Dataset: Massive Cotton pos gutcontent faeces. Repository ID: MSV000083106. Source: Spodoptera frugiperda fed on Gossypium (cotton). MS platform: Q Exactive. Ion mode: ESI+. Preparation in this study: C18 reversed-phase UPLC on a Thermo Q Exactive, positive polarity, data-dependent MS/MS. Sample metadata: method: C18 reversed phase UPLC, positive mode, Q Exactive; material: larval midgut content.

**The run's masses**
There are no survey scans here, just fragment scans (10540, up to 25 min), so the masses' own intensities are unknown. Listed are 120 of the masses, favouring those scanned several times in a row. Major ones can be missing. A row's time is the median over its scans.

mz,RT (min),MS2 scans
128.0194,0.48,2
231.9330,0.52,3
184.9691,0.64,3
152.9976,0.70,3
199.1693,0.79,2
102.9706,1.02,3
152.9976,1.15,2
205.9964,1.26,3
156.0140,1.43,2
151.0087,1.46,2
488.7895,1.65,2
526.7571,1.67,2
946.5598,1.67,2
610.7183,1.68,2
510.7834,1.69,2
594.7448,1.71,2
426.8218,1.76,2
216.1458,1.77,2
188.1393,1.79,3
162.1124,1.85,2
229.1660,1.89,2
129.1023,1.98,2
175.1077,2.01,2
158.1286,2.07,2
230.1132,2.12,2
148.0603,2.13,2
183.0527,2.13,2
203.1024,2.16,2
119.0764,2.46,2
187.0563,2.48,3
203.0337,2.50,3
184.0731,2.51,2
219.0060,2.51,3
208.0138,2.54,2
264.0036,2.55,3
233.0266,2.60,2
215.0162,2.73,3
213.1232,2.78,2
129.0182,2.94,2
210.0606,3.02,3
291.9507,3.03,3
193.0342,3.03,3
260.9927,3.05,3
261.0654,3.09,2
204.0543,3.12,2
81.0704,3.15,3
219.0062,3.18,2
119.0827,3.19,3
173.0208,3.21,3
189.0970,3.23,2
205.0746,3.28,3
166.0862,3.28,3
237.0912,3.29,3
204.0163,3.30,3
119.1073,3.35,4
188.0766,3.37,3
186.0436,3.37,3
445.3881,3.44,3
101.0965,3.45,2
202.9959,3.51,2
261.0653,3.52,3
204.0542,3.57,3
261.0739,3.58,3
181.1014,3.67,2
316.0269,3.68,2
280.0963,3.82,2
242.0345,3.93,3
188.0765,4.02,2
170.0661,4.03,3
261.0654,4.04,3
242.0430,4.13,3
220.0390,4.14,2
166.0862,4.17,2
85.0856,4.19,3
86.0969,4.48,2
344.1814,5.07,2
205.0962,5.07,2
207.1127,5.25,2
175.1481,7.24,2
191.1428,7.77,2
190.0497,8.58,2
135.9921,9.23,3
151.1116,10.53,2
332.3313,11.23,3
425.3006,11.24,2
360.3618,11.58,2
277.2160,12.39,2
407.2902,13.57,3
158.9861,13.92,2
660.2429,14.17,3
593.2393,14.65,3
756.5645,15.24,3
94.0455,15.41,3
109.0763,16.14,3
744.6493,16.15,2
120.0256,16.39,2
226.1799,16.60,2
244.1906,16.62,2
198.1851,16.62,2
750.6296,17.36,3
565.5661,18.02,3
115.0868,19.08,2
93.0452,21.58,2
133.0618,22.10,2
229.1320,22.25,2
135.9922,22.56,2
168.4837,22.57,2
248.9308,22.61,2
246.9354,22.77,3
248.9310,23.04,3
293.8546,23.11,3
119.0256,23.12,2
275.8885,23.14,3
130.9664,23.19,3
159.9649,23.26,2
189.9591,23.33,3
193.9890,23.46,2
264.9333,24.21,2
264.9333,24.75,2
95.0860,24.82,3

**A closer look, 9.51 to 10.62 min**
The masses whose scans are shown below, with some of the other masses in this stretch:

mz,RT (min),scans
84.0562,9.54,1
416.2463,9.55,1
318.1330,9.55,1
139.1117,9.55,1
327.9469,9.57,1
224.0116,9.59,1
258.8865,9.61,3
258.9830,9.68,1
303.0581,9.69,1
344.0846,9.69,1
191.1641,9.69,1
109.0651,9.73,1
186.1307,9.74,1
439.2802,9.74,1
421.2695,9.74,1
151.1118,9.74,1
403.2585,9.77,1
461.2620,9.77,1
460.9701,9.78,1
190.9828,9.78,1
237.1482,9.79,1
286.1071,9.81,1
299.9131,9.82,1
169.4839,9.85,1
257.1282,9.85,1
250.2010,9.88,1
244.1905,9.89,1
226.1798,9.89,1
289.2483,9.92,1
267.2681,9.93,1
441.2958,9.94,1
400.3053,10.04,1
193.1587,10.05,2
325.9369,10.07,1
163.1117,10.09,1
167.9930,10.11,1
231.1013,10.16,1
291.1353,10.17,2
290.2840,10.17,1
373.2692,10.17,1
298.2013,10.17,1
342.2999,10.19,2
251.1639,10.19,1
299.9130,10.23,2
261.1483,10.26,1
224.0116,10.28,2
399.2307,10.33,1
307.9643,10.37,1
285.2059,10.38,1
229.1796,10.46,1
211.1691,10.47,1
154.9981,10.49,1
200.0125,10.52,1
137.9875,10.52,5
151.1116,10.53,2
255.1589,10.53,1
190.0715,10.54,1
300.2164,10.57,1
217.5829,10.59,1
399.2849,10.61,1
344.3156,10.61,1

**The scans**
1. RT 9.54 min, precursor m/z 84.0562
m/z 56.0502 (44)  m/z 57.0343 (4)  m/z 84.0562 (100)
Ion C3H6N3+, likely [M+H]+ of C3H5N3; structure open.

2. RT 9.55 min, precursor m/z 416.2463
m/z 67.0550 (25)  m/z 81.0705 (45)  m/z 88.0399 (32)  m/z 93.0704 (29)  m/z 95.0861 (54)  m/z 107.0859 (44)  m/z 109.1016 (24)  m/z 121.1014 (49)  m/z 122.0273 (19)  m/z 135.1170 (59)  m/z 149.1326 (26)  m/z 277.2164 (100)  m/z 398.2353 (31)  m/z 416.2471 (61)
Ion C21H38NO5S+, likely [M+H]+ of C21H37NO5S; structure open.
Peak assignments:
  67.0550: C5H7+
  81.0705: C6H9+
  88.0399: C3H6NO2+
  93.0704: C7H9+
  95.0861: C7H11+
  107.0859: C8H11+
  109.1016: C8H13+
  121.1014: C9H13+
  122.0273: C3H8NO2S+
  135.1170: C10H15+
  149.1326: C11H17+
  277.2164: C18H29O2+
  416.2471: C21H38NO5S+ (precursor)

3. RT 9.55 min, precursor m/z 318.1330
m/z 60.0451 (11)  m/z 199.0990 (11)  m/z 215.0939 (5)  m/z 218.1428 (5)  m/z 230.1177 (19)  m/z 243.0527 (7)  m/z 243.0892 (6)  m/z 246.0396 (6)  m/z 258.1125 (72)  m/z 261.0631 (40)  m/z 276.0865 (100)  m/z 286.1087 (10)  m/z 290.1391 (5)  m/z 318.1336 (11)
Ion formula probably C17H20NO5+.
Peak assignments:
  60.0451: C2H6NO+
  199.0990: C13H13NO+•
  230.1177: C14H16NO2+ loss of C3H4O3
  246.0396: C12H8NO5+ loss of C5H12
  258.1125: C15H16NO3+ loss of C2H4O2
  261.0631: C13H11NO5+•
  286.1087: C16H16NO4+ loss of CH4O
  290.1391: C16H20NO4+ loss of CO
  318.1336: C17H20NO5+ (precursor)

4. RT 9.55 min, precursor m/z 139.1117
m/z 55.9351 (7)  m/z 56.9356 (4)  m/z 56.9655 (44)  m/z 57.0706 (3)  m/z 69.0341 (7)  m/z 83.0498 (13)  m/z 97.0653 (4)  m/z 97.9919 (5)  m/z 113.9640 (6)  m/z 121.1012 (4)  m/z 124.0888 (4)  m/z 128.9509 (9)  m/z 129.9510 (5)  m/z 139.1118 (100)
Ion C9H15O+, likely [M+H]+ of C9H14O; structure open.

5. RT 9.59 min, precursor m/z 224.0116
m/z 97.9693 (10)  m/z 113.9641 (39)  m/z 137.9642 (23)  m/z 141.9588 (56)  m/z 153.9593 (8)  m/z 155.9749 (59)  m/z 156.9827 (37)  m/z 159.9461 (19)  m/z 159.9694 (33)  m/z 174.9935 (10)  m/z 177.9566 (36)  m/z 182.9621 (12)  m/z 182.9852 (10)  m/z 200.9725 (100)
Reads as inorganic or metal-containing ion.

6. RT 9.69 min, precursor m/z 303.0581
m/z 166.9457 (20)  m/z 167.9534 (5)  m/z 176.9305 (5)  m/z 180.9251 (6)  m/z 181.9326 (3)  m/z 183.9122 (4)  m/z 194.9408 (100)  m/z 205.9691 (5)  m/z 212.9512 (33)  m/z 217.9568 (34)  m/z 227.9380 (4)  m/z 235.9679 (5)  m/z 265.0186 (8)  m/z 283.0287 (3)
Reads as inorganic or metal-containing ion.

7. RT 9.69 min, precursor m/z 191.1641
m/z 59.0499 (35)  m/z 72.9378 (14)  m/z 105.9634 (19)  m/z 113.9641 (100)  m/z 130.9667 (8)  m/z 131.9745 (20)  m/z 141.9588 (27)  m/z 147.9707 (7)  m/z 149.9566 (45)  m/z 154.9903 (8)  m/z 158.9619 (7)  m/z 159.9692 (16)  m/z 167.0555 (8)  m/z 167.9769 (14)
Ion formula probably C10H23O3+. This spectrum alone may not be enough to confirm it. Some main peaks are unassigned, so the spectrum may be mixed.

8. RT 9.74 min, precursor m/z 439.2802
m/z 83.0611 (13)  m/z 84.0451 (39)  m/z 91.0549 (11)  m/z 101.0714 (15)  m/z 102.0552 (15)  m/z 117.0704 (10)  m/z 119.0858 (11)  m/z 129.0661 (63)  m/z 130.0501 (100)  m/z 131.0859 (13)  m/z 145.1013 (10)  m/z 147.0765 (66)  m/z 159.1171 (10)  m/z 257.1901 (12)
Composition C23H39N2O6+; not identified further.
Peak assignments:
  83.0611: C4H7N2+
  84.0451: C4H6NO+
  91.0549: C7H7+
  101.0714: C4H9N2O+
  102.0552: C4H8NO2+
  117.0704: C9H9+
  119.0858: C9H11+
  129.0661: C5H9N2O2+
  130.0501: C5H8NO3+
  131.0859: C10H11+
  145.1013: C11H13+
  147.0765: C5H11N2O3+
  159.1171: C12H15+
  257.1901: C18H25O+

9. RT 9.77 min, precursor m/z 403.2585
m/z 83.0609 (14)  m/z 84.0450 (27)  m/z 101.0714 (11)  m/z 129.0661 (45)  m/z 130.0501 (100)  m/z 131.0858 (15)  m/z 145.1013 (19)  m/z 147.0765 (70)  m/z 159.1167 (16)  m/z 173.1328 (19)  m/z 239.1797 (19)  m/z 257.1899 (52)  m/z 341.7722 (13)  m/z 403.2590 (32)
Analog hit: 3-hydroxylauroyl glutamine | CCCCCCCCCC(O)CC(=O)NC(CCC(N)=O)C(=O)O | [M+H-H2O]+ | delta +76.0313 | +C6H4. Ion formula C23H35N2O4+. The link is tentative.
Peak assignments:
  83.0609: C4H7N2+
  84.0450: C4H6NO+
  101.0714: C4H9N2O+
  129.0661: C5H9N2O2+
  130.0501: C5H8NO3+
  131.0858: C10H11+
  145.1013: C11H13+
  147.0765: C5H11N2O3+
  159.1167: C12H15+
  173.1328: C13H17+
  239.1797: C18H23+
  257.1899: C18H25O+
  403.2590: C23H35N2O4+ (precursor)

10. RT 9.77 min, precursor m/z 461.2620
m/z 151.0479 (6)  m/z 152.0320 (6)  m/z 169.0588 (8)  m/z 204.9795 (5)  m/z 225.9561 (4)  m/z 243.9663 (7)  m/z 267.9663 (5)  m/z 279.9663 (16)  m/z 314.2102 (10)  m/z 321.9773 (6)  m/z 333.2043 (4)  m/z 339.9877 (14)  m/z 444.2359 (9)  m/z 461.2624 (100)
Ion C23H38N2NaO6+, likely [M+Na]+ of C23H38N2O6; structure open.

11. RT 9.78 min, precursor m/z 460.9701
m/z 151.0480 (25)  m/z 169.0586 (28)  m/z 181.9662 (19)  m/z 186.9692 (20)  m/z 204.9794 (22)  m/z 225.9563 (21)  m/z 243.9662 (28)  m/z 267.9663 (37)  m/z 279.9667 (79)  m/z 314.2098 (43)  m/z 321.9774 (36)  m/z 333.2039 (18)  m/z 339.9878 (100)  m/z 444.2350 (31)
Reads as inorganic or metal-containing ion.

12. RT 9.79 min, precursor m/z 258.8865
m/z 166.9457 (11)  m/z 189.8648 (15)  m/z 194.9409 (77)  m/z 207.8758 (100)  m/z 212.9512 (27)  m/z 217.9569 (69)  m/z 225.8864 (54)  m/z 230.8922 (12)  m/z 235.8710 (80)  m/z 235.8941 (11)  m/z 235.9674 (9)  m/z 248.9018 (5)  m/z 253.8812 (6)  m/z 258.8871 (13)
Reads as inorganic or metal-containing ion.

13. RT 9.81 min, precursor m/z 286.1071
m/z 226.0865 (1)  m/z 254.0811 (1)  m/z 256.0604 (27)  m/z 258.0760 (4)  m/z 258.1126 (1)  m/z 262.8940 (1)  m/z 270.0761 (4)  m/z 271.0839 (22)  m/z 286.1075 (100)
Ion C16H16NO4+, likely [M+H]+ of C16H15NO4; structure open.
Peak assignments:
  254.0811: C15H12NO3+ loss of CH4O
  256.0604: C14H10NO4+ loss of C2H6
  258.0760: C14H12NO4+ loss of C2H4
  270.0761: C15H12NO4+ loss of CH4
  271.0839: C15H13NO4+•
  286.1075: C16H16NO4+ (precursor)
Chance of each structure for C16H15NO4 [M+H]+:
  10% COc1cc2oc(=O)c3c(c2c2nc(C)oc12)CCCC3
  90% something else

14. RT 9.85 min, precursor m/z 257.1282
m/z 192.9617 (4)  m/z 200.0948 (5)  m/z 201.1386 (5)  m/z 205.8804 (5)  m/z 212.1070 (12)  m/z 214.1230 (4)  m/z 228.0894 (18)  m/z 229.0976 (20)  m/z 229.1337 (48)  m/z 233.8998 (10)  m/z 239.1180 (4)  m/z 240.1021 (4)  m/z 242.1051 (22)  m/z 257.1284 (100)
Composition C15H17N2O2+; not identified further.
Peak assignments:
  201.1386: C13H17N2+ loss of C2O2
  212.1070: C14H14NO+ loss of CH3NO
  214.1230: C14H16NO+ loss of HNCO
  228.0894: C13H12N2O2+•
  229.0976: C13H13N2O2+ loss of C2H4
  229.1337: C14H17N2O+ loss of CO
  239.1180: C15H15N2O+ loss of H2O
  240.1021: C15H14NO2+ loss of NH3
  242.1051: C14H14N2O2+•
  257.1284: C15H17N2O2+ (precursor)

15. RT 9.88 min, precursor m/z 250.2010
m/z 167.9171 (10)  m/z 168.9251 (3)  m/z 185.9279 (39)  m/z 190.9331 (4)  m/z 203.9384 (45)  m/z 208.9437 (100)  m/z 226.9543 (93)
Reads as inorganic or metal-containing ion.

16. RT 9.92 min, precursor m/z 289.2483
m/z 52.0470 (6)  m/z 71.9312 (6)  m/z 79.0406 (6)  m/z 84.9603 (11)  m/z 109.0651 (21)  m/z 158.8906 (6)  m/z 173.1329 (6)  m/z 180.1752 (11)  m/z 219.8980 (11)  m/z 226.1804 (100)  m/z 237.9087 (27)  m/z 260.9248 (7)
Tentative formulas, best first: C15H33N2O3+, score 0.34. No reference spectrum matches.

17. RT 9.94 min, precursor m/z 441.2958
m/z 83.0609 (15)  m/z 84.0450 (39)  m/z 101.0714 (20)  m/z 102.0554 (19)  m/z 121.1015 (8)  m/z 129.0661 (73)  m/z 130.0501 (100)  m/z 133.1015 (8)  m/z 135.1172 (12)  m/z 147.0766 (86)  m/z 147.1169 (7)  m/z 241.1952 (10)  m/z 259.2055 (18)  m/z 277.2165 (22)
Ion C23H41N2O6+, likely [M+H]+ of C23H40N2O6; structure open.
Peak assignments:
  83.0609: C4H7N2+
  84.0450: C4H6NO+
  101.0714: C4H9N2O+
  102.0554: C4H8NO2+
  121.1015: C9H13+
  129.0661: C5H9N2O2+
  130.0501: C5H8NO3+
  133.1015: C10H13+
  135.1172: C10H15+
  147.0766: C5H11N2O3+
  147.1169: C11H15+
  241.1952: C18H25+
  259.2055: C18H27O+
  277.2165: C18H29O2+

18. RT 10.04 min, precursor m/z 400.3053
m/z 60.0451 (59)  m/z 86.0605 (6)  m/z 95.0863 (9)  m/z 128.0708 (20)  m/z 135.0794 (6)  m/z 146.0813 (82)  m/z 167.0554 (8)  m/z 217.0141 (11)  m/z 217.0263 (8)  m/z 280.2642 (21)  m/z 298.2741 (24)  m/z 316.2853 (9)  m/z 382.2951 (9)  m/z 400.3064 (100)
Composition C22H42NO5+; not identified further.
Peak assignments:
  60.0451: C2H6NO+
  86.0605: C4H8NO+
  95.0863: C7H11+
  128.0708: C6H10NO2+
  146.0813: C6H12NO3+
  280.2642: C18H34NO+
  298.2741: C18H36NO2+
  316.2853: C18H38NO3+ loss of C4H4O2
  382.2951: C22H40NO4+ loss of H2O
  400.3064: C22H42NO5+ (precursor)

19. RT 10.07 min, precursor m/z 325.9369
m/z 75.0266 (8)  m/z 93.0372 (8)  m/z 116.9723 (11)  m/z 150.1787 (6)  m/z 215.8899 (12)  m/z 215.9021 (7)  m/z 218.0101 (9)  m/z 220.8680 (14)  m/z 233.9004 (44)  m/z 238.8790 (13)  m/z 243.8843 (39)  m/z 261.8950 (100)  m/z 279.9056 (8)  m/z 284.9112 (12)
Reads as inorganic or metal-containing ion.

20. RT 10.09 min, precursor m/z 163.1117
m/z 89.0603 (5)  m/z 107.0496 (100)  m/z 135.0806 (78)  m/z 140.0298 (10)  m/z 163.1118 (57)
Composition C11H15O+; not identified further.
Peak assignments:
  107.0496: C7H7O+ loss of C4H8
  135.0806: C9H11O+ loss of C2H4
  163.1118: C11H15O+ (precursor)

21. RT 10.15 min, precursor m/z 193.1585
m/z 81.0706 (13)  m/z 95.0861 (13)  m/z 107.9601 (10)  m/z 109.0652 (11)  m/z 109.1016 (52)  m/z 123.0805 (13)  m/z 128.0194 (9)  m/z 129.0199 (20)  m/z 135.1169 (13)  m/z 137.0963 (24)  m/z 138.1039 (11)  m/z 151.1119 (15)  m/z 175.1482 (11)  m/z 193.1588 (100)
Ion C13H21O+, likely [M+H]+ of C13H20O; structure open.
Peak assignments:
  81.0706: C6H9+
  95.0861: C7H11+ loss of C6H10O
  109.0652: C7H9O+ loss of C6H12
  109.1016: C8H13+ loss of C5H8O
  123.0805: C8H11O+ loss of C5H10
  135.1169: C10H15+ loss of C3H6O
  137.0963: C9H13O+ loss of C4H8
  151.1119: C10H15O+ loss of C3H6
  175.1482: C13H19+ loss of H2O
  193.1588: C13H21O+ (precursor)

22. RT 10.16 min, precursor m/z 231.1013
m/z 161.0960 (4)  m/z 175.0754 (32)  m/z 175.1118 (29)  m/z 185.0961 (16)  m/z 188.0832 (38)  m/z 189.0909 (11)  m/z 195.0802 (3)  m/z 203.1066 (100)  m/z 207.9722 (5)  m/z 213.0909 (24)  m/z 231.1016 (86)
Composition C14H15O3+; not identified further.
Peak assignments:
  161.0960: C11H13O+ loss of C3H2O2
  175.0754: C11H11O2+ loss of C3H4O
  175.1118: C12H15O+ loss of C2O2
  185.0961: C13H13O+ loss of CH2O2
  188.0832: C12H12O2+•
  189.0909: C12H13O2+ loss of C2H2O
  203.1066: C13H15O2+ loss of CO
  213.0909: C14H13O2+ loss of H2O
  231.1016: C14H15O3+ (precursor)

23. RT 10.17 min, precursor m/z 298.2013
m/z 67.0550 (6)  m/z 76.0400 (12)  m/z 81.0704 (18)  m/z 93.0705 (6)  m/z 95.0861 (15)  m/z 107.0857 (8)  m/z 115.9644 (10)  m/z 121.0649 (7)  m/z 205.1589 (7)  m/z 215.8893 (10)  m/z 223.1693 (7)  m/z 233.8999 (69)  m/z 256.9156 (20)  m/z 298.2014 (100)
Ion formula probably C16H28NO4+.

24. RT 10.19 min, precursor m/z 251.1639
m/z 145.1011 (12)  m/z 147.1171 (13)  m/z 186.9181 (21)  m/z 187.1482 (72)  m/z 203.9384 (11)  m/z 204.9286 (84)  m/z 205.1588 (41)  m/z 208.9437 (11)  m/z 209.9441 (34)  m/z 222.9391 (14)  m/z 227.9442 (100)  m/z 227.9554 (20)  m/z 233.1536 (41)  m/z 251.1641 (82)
Ion C15H23O3+, likely [M+H]+ of C15H22O3; structure open. Some main peaks are unassigned, so the spectrum may be mixed.

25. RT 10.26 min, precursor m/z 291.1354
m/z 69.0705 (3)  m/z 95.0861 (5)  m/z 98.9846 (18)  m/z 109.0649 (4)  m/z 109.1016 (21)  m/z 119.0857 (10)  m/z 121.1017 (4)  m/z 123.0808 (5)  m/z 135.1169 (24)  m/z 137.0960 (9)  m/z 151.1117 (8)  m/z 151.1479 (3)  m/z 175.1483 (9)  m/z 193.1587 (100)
Ion formula probably C13H24O5P+.
Peak assignments:
  95.0861: C7H11+
  98.9846: H4O4P+
  109.1016: C8H13+
  119.0857: C9H11+
  123.0808: C8H11O+
  135.1169: C10H15+
  137.0960: C9H13O+
  151.1117: C10H15O+
  193.1587: C13H21O+ loss of H3PO4

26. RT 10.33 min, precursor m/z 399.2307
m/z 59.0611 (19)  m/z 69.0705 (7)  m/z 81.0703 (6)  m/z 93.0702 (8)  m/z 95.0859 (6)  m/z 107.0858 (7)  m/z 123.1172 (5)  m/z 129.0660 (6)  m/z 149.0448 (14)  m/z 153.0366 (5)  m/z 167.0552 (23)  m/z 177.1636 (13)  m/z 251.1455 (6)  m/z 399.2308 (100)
Low-mass fragments fit 149.0448 C5H9O5+, 129.0660 C5H9N2O2+, 123.1172 C9H15+, 107.0858 C8H11+, 95.0859 C7H11+, 93.0702 C7H9+, 81.0703 C6H9+, 69.0705 C5H9+, 59.0611 C2H7N2+. No formula scored well. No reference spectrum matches.

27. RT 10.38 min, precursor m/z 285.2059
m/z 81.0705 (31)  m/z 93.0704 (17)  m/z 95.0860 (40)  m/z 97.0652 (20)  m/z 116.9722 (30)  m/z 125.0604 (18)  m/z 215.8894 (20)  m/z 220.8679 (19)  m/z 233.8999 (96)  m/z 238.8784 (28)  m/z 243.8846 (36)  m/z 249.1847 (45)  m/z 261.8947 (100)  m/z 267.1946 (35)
Composition C16H29O4+; not identified further. Some main peaks are unassigned, so the spectrum may be mixed.

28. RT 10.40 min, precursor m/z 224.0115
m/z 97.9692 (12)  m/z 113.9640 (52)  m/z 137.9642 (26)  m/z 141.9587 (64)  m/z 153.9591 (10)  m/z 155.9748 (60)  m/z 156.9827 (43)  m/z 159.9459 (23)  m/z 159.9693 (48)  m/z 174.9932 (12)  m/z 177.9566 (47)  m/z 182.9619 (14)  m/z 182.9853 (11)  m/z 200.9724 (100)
Reads as inorganic or metal-containing ion.

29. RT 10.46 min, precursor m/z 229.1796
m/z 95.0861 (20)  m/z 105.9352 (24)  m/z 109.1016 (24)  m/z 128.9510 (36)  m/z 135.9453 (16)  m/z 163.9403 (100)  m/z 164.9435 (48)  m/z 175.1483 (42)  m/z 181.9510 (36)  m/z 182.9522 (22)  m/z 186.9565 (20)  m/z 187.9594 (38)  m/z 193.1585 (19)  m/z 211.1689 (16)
Ion formula probably C13H25O3+. Some main peaks are unassigned, so the spectrum may be mixed.

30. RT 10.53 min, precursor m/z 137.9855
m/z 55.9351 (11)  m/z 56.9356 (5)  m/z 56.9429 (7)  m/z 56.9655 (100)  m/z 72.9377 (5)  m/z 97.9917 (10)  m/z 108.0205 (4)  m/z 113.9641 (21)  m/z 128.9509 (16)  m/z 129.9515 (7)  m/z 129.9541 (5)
Reads as inorganic or metal-containing ion.

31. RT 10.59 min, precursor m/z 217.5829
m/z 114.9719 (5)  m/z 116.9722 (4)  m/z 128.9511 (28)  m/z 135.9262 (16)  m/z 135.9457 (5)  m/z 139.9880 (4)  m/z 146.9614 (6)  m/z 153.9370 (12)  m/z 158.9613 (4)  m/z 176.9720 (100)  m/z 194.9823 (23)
Reads as inorganic or metal-containing ion.

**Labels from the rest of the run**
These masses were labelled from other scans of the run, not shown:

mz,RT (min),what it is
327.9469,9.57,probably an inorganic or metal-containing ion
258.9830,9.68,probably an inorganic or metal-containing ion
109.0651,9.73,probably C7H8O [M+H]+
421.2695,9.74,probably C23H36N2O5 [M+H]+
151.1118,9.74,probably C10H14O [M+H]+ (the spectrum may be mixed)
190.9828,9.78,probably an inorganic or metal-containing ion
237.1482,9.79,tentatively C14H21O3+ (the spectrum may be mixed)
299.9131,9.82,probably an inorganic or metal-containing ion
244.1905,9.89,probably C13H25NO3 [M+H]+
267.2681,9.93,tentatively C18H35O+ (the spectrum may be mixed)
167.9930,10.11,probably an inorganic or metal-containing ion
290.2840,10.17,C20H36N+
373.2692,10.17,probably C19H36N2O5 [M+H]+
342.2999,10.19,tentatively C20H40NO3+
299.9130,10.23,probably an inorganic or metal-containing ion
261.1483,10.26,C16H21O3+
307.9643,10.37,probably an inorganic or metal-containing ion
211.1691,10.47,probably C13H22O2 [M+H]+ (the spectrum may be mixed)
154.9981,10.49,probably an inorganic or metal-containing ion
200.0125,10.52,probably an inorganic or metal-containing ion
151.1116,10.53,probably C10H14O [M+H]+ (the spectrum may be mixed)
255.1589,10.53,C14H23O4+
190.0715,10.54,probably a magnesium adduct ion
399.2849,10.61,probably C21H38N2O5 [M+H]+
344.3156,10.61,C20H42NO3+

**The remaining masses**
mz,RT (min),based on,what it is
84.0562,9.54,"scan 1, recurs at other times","probably C3H5N3 [M+H]+ (perhaps background, or a peak's tail)"
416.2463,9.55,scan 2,probably C21H37NO5S [M+H]+
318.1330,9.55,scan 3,tentatively C17H20NO5+
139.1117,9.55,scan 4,probably C9H14O [M+H]+
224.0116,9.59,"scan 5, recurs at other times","probably an inorganic or metal-containing ion (perhaps background, or a peak's tail)"
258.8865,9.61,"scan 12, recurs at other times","probably an inorganic or metal-containing ion (perhaps background, or a peak's tail)"
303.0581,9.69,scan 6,probably an inorganic or metal-containing ion
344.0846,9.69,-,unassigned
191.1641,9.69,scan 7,tentatively C10H23O3+ (the spectrum may be mixed)
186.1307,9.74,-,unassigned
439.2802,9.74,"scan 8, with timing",probably [M+H]+ of the molecule that gives 461.2620 (C23H38N2O6)
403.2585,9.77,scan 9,C23H35N2O4+
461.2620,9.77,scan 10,probably C23H38N2O6 [M+Na]+
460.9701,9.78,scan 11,probably an inorganic or metal-containing ion
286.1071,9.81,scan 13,probably C16H15NO4 [M+H]+
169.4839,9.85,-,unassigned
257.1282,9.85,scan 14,C15H17N2O2+
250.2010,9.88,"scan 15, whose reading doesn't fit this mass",unassigned
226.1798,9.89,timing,probably [M+H-H2O]+ of the molecule that gives 244.1905 (C13H25NO3)
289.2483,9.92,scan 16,unassigned
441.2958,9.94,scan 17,probably C23H40N2O6 [M+H]+
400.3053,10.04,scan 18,C22H42NO5+
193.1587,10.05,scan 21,probably C13H20O [M+H]+
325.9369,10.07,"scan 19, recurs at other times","probably an inorganic or metal-containing ion (perhaps background, or a peak's tail)"
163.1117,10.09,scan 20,C11H15O+
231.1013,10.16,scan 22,C14H15O3+
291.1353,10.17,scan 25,tentatively C13H24O5P+
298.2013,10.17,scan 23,tentatively C16H28NO4+
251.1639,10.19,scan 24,probably C15H22O3 [M+H]+ (the spectrum may be mixed)
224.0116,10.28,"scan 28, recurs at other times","probably an inorganic or metal-containing ion (perhaps background, or a peak's tail)"
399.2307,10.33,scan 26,unassigned
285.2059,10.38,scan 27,probably C16H29O4+ (the spectrum may be mixed)
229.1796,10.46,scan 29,tentatively C13H25O3+ (the spectrum may be mixed)
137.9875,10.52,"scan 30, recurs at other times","probably an inorganic or metal-containing ion (perhaps background, or a peak's tail)"
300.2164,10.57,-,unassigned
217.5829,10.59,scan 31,probably an inorganic or metal-containing ion

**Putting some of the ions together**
- At 9.77 min, 2 masses probably come from one molecule, C23H38N2O6: 461.2620 [M+Na]+ and 439.2802 [M+H]+.
- At 9.89 min, 2 masses probably come from one molecule, C13H25NO3: 244.1905 [M+H]+ and 226.1798 [M+H-H2O]+.